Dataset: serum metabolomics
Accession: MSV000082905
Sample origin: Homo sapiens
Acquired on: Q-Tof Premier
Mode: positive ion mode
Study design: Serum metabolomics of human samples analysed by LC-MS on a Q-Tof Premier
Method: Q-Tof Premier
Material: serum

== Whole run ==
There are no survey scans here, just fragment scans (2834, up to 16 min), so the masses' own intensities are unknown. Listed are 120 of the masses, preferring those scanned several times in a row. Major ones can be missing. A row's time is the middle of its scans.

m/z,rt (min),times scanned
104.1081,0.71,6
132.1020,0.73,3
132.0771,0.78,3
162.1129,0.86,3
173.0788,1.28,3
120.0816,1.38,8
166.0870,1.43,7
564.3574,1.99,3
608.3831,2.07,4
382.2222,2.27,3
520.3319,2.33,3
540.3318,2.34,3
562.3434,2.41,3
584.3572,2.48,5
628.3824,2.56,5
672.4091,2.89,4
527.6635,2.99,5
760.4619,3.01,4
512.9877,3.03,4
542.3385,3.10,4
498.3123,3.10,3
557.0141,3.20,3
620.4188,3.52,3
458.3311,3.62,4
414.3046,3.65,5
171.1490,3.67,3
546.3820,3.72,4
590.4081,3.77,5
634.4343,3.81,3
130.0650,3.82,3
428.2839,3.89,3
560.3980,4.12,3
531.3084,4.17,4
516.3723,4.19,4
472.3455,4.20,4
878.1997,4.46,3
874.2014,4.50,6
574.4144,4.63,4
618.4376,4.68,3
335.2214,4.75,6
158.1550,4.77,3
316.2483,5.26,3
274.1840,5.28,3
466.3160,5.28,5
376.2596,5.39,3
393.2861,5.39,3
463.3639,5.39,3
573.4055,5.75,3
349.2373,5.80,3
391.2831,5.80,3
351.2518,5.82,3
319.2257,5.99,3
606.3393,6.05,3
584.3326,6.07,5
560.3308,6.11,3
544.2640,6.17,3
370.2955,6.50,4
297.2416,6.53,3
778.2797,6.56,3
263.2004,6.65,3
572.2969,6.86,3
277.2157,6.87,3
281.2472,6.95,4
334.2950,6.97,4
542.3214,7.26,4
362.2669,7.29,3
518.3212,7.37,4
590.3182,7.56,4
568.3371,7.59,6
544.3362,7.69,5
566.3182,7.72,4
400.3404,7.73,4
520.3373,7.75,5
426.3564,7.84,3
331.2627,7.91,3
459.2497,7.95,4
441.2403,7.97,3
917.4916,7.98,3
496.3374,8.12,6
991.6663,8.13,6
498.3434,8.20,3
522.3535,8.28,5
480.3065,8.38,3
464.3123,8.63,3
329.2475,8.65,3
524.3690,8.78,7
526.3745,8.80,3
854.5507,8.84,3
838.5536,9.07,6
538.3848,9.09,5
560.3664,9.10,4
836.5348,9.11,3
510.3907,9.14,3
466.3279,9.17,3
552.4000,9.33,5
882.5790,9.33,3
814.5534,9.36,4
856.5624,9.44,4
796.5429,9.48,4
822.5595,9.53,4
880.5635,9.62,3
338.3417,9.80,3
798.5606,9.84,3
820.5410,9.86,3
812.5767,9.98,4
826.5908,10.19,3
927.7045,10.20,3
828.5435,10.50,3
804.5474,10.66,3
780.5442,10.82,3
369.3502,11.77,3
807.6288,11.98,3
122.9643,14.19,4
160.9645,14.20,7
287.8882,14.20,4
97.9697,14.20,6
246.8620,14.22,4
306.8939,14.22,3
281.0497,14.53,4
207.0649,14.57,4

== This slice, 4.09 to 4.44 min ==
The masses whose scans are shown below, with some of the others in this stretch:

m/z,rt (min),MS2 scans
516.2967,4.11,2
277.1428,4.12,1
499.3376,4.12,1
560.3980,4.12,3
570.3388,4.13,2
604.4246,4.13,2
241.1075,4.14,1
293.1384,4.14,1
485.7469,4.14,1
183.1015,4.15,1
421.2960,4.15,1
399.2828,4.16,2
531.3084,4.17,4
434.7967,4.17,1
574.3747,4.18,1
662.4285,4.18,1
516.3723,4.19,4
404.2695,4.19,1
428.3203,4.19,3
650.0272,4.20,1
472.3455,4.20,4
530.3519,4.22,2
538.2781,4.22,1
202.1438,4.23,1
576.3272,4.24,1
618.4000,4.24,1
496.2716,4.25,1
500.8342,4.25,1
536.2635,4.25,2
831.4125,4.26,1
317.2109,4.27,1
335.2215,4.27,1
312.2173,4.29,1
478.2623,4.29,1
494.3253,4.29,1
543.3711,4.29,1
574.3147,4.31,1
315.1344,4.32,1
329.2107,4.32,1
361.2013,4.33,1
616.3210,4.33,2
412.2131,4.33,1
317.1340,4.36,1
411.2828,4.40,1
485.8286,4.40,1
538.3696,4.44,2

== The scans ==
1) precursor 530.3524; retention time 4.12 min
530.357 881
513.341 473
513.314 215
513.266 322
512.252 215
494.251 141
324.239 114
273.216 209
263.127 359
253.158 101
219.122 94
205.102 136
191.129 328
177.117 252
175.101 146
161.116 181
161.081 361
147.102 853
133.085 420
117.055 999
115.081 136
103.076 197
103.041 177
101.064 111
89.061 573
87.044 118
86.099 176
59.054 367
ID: Small ions: 117.055 C5H9O3+, 89.061 C4H9O2+, 87.044 C4H7O2+.

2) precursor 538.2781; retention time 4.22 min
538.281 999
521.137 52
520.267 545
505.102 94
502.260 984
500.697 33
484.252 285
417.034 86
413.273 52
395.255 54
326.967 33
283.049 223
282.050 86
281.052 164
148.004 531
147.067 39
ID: Tentatively Taurocholic acid, CC(CCC(=O)NCCS(=O)(=O)O)C1CCC2C3C(O)CC4CC(O)CCC4(C)C3CC(O)C12C or a related isomer (C26H45NO7S, [M+Na]+). (p = 0.56) Class: Steroids and steroid derivatives.

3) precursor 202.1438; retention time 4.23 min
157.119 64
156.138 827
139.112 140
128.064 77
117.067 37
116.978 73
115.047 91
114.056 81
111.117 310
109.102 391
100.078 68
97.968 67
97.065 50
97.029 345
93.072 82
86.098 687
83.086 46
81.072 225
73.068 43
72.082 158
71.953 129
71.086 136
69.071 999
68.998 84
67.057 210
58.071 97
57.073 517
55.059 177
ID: Assigned product ions: 156.138 C9H18NO+, 109.102 C8H13+, 86.098 C5H12N+, 69.071 C5H9+. Likely formula C10H19NO3 ([M+H]+, ion C10H20NO3+). (p = 0.93)

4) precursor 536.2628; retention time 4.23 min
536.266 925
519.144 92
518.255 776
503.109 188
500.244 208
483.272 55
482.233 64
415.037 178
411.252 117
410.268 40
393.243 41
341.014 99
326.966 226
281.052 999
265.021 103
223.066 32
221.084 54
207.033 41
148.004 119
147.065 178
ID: Composition C26H43NNaO7S+; not identified further. This ion alone may not settle the call.

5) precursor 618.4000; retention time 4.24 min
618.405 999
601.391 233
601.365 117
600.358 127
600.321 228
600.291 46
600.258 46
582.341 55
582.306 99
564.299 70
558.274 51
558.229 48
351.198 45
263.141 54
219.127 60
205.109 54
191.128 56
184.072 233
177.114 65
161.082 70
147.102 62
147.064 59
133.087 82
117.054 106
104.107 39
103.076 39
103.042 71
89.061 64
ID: Small ions: 117.054 C5H9O3+, 104.107 C5H14NO+, 89.061 C4H9O2+.

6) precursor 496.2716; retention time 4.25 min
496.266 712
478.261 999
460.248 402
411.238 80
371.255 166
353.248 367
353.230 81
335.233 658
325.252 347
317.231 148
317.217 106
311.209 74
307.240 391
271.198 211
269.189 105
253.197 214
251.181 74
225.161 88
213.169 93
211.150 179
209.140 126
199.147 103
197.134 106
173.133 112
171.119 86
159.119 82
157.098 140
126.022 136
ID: Small ions: 159.119 C12H15+.

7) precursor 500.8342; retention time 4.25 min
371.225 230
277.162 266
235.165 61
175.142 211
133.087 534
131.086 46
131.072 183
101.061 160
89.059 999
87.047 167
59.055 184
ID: Small ions: 101.061 C5H9O2+, 89.059 C4H9O2+.

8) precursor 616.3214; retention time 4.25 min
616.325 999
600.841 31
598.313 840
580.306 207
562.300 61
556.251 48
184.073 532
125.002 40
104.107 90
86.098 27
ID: Tentative formulas, best first: C30H51NO10P+, score 0.66; C35H47NNaO7+, score 0.33. Top candidate: [M+H]+ of C30H50NO10P. If C30H51NO10P+: assigned product ions: 598.313 C30H49NO9P+, 580.306 C30H47NO8P+. Losses from the precursor: H2O to 598.313, 2 H2O to 580.306.

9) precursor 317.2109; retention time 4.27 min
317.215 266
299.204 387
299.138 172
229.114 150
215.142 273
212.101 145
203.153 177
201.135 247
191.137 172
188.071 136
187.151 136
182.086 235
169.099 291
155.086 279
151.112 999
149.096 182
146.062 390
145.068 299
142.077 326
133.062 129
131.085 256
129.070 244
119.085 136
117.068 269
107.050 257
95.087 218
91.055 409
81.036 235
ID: Assigned ions: 299.204 C20H27O2+, 215.142 C15H19O+, 155.086 C12H11+, 151.112 C10H15O+, 107.050 C7H7O+, 91.055 C7H7+. Composition C20H29O3+; not identified further. (p = 1.00)

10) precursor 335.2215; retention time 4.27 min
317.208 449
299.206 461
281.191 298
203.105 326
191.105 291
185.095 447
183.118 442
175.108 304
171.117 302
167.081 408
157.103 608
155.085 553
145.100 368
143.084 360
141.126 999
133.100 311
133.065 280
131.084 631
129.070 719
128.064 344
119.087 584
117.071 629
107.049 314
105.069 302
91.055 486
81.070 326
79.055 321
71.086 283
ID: Losses from the precursor: 3 H2O to 281.191. Small ions: 157.103 C12H13+, 129.070 C10H9+, 119.087 C9H11+, 117.071 C9H9+, 91.055 C7H7+.

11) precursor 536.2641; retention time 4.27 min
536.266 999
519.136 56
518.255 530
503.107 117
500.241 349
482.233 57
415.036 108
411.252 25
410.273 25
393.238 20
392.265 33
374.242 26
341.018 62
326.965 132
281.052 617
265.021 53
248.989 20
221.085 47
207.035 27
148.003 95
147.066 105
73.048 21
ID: Composition C26H43NNaO7S+; not identified further. This ion alone may not settle the call.

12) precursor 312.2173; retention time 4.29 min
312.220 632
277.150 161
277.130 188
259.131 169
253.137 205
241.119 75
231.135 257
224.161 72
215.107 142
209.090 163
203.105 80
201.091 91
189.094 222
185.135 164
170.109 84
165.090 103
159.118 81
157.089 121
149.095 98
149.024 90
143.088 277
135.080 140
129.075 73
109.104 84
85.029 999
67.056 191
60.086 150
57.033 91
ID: Tentative formulas, best first: C17H30NO4+, score 0.19. Small ions: 85.029 C4H5O2+, 57.033 C3H5O+.

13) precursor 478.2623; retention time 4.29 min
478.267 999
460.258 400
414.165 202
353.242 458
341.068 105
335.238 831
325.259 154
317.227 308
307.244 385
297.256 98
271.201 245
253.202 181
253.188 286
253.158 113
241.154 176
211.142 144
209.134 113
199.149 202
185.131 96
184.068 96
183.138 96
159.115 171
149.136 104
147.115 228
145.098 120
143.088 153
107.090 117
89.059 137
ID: Peaks explained: 460.258 C26H38NO4S+, 335.238 C24H31O+, 307.244 C23H31+. Tentative composition C26H40NO5S+. (p = 0.85) Class: Steroids and steroid derivatives.

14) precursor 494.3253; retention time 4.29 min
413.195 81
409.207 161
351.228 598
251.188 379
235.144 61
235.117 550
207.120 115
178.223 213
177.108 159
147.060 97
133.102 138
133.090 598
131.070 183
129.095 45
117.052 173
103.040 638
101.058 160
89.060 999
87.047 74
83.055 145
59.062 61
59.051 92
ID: Small ions: 133.102 C10H13+, 103.040 C4H7O3+, 89.060 C4H9O2+.

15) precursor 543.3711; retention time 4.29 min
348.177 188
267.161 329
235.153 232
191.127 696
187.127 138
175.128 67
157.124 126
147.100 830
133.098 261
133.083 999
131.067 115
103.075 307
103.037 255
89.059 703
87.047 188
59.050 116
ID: Small ions: 89.059 C4H9O2+, 59.050 C3H7O+.

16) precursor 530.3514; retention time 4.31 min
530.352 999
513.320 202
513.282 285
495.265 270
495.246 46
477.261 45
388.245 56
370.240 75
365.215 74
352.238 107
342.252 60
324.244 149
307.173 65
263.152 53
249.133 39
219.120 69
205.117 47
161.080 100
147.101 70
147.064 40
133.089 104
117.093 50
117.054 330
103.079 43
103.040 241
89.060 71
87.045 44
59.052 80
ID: Small ions: 117.093 C6H13O2+, 117.054 C5H9O3+, 103.040 C4H7O3+, 89.060 C4H9O2+, 87.045 C4H7O2+.

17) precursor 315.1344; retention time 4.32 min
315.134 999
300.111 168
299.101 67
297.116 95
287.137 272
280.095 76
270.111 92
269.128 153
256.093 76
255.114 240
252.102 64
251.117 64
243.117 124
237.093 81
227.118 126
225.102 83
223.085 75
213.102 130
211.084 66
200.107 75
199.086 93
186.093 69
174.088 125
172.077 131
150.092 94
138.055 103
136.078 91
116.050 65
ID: Assigned product ions: 269.128 C16H17N2O2+, 255.114 C15H15N2O2+, 172.077 C11H10NO+. Tentative composition C17H19N2O4+. (p = 0.54)

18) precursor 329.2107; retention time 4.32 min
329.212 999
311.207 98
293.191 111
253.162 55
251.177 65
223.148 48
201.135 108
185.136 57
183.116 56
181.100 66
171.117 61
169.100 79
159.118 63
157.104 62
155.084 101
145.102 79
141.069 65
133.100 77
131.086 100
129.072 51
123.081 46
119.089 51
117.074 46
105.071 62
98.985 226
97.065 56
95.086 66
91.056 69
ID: Assigned product ions: 293.191 C21H25O+, 145.102 C11H13+, 131.086 C10H11+. Composition C21H29O3+; not identified further.

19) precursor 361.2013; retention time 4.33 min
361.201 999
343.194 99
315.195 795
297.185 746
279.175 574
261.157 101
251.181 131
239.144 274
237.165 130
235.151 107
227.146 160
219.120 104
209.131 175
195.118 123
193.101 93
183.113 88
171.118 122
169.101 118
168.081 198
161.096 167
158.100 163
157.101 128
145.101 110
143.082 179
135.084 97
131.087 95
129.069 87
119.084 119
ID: Assigned product ions: 315.195 C20H27O3+, 297.185 C20H25O2+, 279.175 C20H23O+, 239.144 C17H19O+, 227.146 C16H19O+, 161.096 C11H13O+. Likely formula C21H28O5 ([M+H]+, ion C21H29O5+). (p = 0.86) Class: Steroids and steroid derivatives.

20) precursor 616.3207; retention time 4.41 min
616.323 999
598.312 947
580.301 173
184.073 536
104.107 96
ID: Tentative formulas, best first: C32H46N3O9+, score 0.28. Losses from the precursor: H2O to 598.312, 2 H2O to 580.301. Small ions: 104.107 C5H14NO+.

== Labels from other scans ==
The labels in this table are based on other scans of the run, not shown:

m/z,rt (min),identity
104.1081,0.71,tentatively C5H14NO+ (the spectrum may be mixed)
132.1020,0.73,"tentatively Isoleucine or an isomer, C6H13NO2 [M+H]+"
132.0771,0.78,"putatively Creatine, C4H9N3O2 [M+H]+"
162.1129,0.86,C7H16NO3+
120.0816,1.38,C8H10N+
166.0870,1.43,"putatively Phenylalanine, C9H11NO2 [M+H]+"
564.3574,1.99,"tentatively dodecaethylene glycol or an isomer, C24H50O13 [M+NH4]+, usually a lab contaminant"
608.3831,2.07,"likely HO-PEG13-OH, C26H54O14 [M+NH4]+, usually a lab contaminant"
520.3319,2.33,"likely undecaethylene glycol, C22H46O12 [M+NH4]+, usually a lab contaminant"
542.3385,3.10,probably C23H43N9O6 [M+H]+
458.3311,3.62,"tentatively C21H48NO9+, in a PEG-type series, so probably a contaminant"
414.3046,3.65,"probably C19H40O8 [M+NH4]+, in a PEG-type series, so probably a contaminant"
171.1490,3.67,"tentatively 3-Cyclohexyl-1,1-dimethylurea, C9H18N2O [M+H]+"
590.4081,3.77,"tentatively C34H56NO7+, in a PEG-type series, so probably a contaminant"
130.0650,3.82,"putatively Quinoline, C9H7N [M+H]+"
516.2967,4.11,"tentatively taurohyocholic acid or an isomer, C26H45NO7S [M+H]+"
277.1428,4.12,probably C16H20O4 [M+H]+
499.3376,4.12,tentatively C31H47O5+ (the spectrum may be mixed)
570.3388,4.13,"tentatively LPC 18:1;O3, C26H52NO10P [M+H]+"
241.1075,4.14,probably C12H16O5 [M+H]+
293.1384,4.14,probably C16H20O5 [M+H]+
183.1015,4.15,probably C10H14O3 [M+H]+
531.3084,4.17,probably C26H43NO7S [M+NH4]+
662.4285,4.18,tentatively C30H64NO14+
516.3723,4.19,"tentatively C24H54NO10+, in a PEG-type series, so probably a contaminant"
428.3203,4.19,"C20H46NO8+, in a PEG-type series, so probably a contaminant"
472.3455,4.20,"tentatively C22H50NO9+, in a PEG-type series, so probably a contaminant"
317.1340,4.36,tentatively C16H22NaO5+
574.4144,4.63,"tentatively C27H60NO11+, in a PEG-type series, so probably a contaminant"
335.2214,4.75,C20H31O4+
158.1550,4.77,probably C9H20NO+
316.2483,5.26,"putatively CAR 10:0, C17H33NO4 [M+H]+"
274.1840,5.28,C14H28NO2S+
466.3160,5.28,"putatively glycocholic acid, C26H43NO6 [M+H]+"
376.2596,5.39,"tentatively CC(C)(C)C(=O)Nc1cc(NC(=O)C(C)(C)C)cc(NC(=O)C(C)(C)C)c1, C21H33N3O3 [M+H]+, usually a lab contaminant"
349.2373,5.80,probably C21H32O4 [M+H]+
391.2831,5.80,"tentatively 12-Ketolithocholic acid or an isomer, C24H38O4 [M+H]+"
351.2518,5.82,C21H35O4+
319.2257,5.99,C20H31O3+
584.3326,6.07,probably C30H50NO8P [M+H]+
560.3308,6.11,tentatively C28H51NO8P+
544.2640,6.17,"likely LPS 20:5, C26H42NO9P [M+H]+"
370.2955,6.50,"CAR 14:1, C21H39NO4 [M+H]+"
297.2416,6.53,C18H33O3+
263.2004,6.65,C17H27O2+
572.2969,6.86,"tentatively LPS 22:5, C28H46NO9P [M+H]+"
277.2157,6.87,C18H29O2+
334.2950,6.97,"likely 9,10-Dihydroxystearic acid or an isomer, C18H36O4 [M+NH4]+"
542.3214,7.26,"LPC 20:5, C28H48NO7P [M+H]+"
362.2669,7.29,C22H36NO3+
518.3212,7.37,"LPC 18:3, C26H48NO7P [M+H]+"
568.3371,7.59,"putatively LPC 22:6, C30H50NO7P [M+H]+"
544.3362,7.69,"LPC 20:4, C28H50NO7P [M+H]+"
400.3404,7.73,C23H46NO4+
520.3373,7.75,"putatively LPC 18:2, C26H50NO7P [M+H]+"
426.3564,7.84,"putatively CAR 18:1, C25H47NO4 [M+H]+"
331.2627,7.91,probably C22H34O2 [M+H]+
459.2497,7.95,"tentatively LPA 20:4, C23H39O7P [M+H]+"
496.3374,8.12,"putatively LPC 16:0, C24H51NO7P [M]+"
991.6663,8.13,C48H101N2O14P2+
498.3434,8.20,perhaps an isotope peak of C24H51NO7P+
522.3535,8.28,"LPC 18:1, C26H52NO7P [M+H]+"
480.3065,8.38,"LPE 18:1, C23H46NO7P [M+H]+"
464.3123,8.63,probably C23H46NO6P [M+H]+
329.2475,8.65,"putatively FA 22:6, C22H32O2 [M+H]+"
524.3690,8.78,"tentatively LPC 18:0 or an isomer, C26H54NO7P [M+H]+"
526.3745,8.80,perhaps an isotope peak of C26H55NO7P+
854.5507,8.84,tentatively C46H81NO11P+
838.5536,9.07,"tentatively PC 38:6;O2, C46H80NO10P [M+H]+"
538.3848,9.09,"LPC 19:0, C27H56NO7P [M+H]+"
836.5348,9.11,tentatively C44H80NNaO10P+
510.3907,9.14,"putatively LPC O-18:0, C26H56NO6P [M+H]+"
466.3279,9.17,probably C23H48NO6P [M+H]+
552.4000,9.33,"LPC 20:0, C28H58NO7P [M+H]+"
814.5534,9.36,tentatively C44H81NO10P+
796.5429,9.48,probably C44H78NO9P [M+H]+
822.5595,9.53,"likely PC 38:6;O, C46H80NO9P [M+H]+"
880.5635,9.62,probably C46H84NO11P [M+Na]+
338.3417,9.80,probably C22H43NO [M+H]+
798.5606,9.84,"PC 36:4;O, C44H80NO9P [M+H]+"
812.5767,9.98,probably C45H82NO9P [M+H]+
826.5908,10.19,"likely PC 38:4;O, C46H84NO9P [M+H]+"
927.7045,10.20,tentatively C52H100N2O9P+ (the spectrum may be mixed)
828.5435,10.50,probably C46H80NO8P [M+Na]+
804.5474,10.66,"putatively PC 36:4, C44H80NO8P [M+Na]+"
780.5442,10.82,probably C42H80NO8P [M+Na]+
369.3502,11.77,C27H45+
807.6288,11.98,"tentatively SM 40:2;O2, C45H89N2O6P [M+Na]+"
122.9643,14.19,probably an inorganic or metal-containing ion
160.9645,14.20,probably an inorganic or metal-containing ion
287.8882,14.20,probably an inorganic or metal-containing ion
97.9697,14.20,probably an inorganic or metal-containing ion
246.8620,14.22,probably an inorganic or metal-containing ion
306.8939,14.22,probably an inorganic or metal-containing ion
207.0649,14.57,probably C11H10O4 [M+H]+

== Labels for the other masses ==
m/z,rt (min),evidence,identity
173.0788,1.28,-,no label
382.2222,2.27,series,"likely a PEG-type polymer or detergent, one of a series with steps of C2H4O"
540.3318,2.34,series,"likely a PEG-type polymer or detergent, one of a series with steps of C2H4O"
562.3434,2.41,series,"likely a PEG-type polymer or detergent, one of a series with steps of C2H4O"
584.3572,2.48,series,"likely a PEG-type polymer or detergent, one of a series with steps of C2H4O"
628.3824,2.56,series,"likely a PEG-type polymer or detergent, one of a series with steps of C2H4O"
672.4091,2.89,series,"likely a PEG-type polymer or detergent, one of a series with steps of C2H4O"
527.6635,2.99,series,"likely a PEG-type polymer or detergent, one of a series with steps of C2H4O"
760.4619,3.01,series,"likely a PEG-type polymer or detergent, one of a series with steps of C2H4O"
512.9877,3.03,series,"likely a PEG-type polymer or detergent, one of a series with steps of C2H4O"
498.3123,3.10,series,"likely a PEG-type polymer or detergent, one of a series with steps of C2H4O"
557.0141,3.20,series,"likely a PEG-type polymer or detergent, one of a series with steps of C2H4O"
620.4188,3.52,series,"likely a PEG-type polymer or detergent, one of a series with steps of C2H4O"
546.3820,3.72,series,"likely a PEG-type polymer or detergent, one of a series with steps of C2H4O"
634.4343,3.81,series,"likely a PEG-type polymer or detergent, one of a series with steps of C2H4O"
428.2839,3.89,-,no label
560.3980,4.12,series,"likely a PEG-type polymer or detergent, one of a series with steps of C2H4O"
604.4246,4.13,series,"likely a PEG-type polymer or detergent, one of a series with steps of C2H4O"
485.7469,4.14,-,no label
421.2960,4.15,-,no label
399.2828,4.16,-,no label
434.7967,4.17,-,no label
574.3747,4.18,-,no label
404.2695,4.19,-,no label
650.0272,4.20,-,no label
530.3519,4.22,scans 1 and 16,no label
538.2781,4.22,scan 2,"tentatively Taurocholic acid or an isomer, C26H45NO7S [M+Na]+"
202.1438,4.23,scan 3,probably C10H19NO3 [M+H]+
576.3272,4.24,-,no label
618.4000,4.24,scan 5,no label
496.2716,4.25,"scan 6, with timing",probably [M+H-H2O]+ of the molecule that gives 531.3084 (C26H43NO7S)
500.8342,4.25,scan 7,no label
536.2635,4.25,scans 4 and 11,probably C26H43NNaO7S+
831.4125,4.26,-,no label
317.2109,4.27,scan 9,C20H29O3+
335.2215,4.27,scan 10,no label
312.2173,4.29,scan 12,no label
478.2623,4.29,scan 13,tentatively C26H40NO5S+
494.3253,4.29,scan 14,no label
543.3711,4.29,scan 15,no label
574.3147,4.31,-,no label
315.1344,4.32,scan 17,tentatively C17H19N2O4+
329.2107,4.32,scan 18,probably C21H29O3+
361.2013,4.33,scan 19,probably C21H28O5 [M+H]+
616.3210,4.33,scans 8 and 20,no label
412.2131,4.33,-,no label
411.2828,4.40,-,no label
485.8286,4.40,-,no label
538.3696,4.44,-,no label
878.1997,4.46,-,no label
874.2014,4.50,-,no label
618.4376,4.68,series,"likely a PEG-type polymer or detergent, one of a series with steps of C2H4O"
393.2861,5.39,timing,"probably [M+NH4]+ of the molecule that gives 376.2596 (C21H33N3O3), usually a lab contaminant"
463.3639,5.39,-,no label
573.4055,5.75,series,"likely a PEG-type polymer or detergent, one of a series with steps of C2H4O"
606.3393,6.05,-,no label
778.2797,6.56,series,"likely a PEG-type polymer or detergent, one of a series with steps of C2H4O"
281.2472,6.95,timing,"probably [M+H-2H2O]+ of the molecule that gives 334.2950 (likely 9,10-Dihydroxystearic acid or an isomer)"
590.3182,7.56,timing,probably [M+Na]+ of the molecule that gives 568.3371 (putatively LPC 22:6)
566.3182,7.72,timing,probably [M+Na]+ of the molecule that gives 544.3362 (LPC 20:4)
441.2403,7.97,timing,probably [M+H-H2O]+ of the molecule that gives 459.2497 (tentatively LPA 20:4)
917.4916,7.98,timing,probably [2M+H]+ of the molecule that gives 459.2497 (tentatively LPA 20:4)
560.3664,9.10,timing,probably [M+Na]+ of the molecule that gives 538.3848 (LPC 19:0)
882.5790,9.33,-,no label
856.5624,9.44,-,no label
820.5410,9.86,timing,probably [M+Na]+ of the molecule that gives 798.5606 (PC 36:4;O)
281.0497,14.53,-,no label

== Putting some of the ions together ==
- At 4.17 min, 2 masses probably come from one molecule, C26H43NO7S: 531.3084 [M+NH4]+ and 496.2716 [M+H-H2O]+.
- At 5.39 min, 2 masses probably come from one molecule, tentatively CC(C)(C)C(=O)Nc1cc(NC(=O)C(C)(C)C)cc(NC(=O)C(C)(C)C)c1 (C21H33N3O3), usually a lab contaminant: 376.2596 [M+H]+ and 393.2861 [M+NH4]+.
- At 6.97 min, 2 masses probably come from one molecule, likely 9,10-Dihydroxystearic acid or an isomer (C18H36O4): 334.2950 [M+NH4]+ and 281.2472 [M+H-2H2O]+.
- At 7.59 min, 2 masses probably come from one molecule, putatively LPC 22:6 (C30H50NO7P): 568.3371 [M+H]+ and 590.3182 [M+Na]+.
- At 7.69 min, 2 masses probably come from one molecule, LPC 20:4 (C28H50NO7P): 544.3362 [M+H]+ and 566.3182 [M+Na]+.
- At 7.95 min, 3 masses probably come from one molecule, tentatively LPA 20:4 (C23H39O7P): 459.2497 [M+H]+, 441.2403 [M+H-H2O]+ and 917.4916 [2M+H]+.
- At 9.09 min, 2 masses probably come from one molecule, LPC 19:0 (C27H56NO7P): 538.3848 [M+H]+ and 560.3664 [M+Na]+.
- At 9.84 min, 2 masses probably come from one molecule, PC 36:4;O (C44H80NO9P): 798.5606 [M+H]+ and 820.5410 [M+Na]+.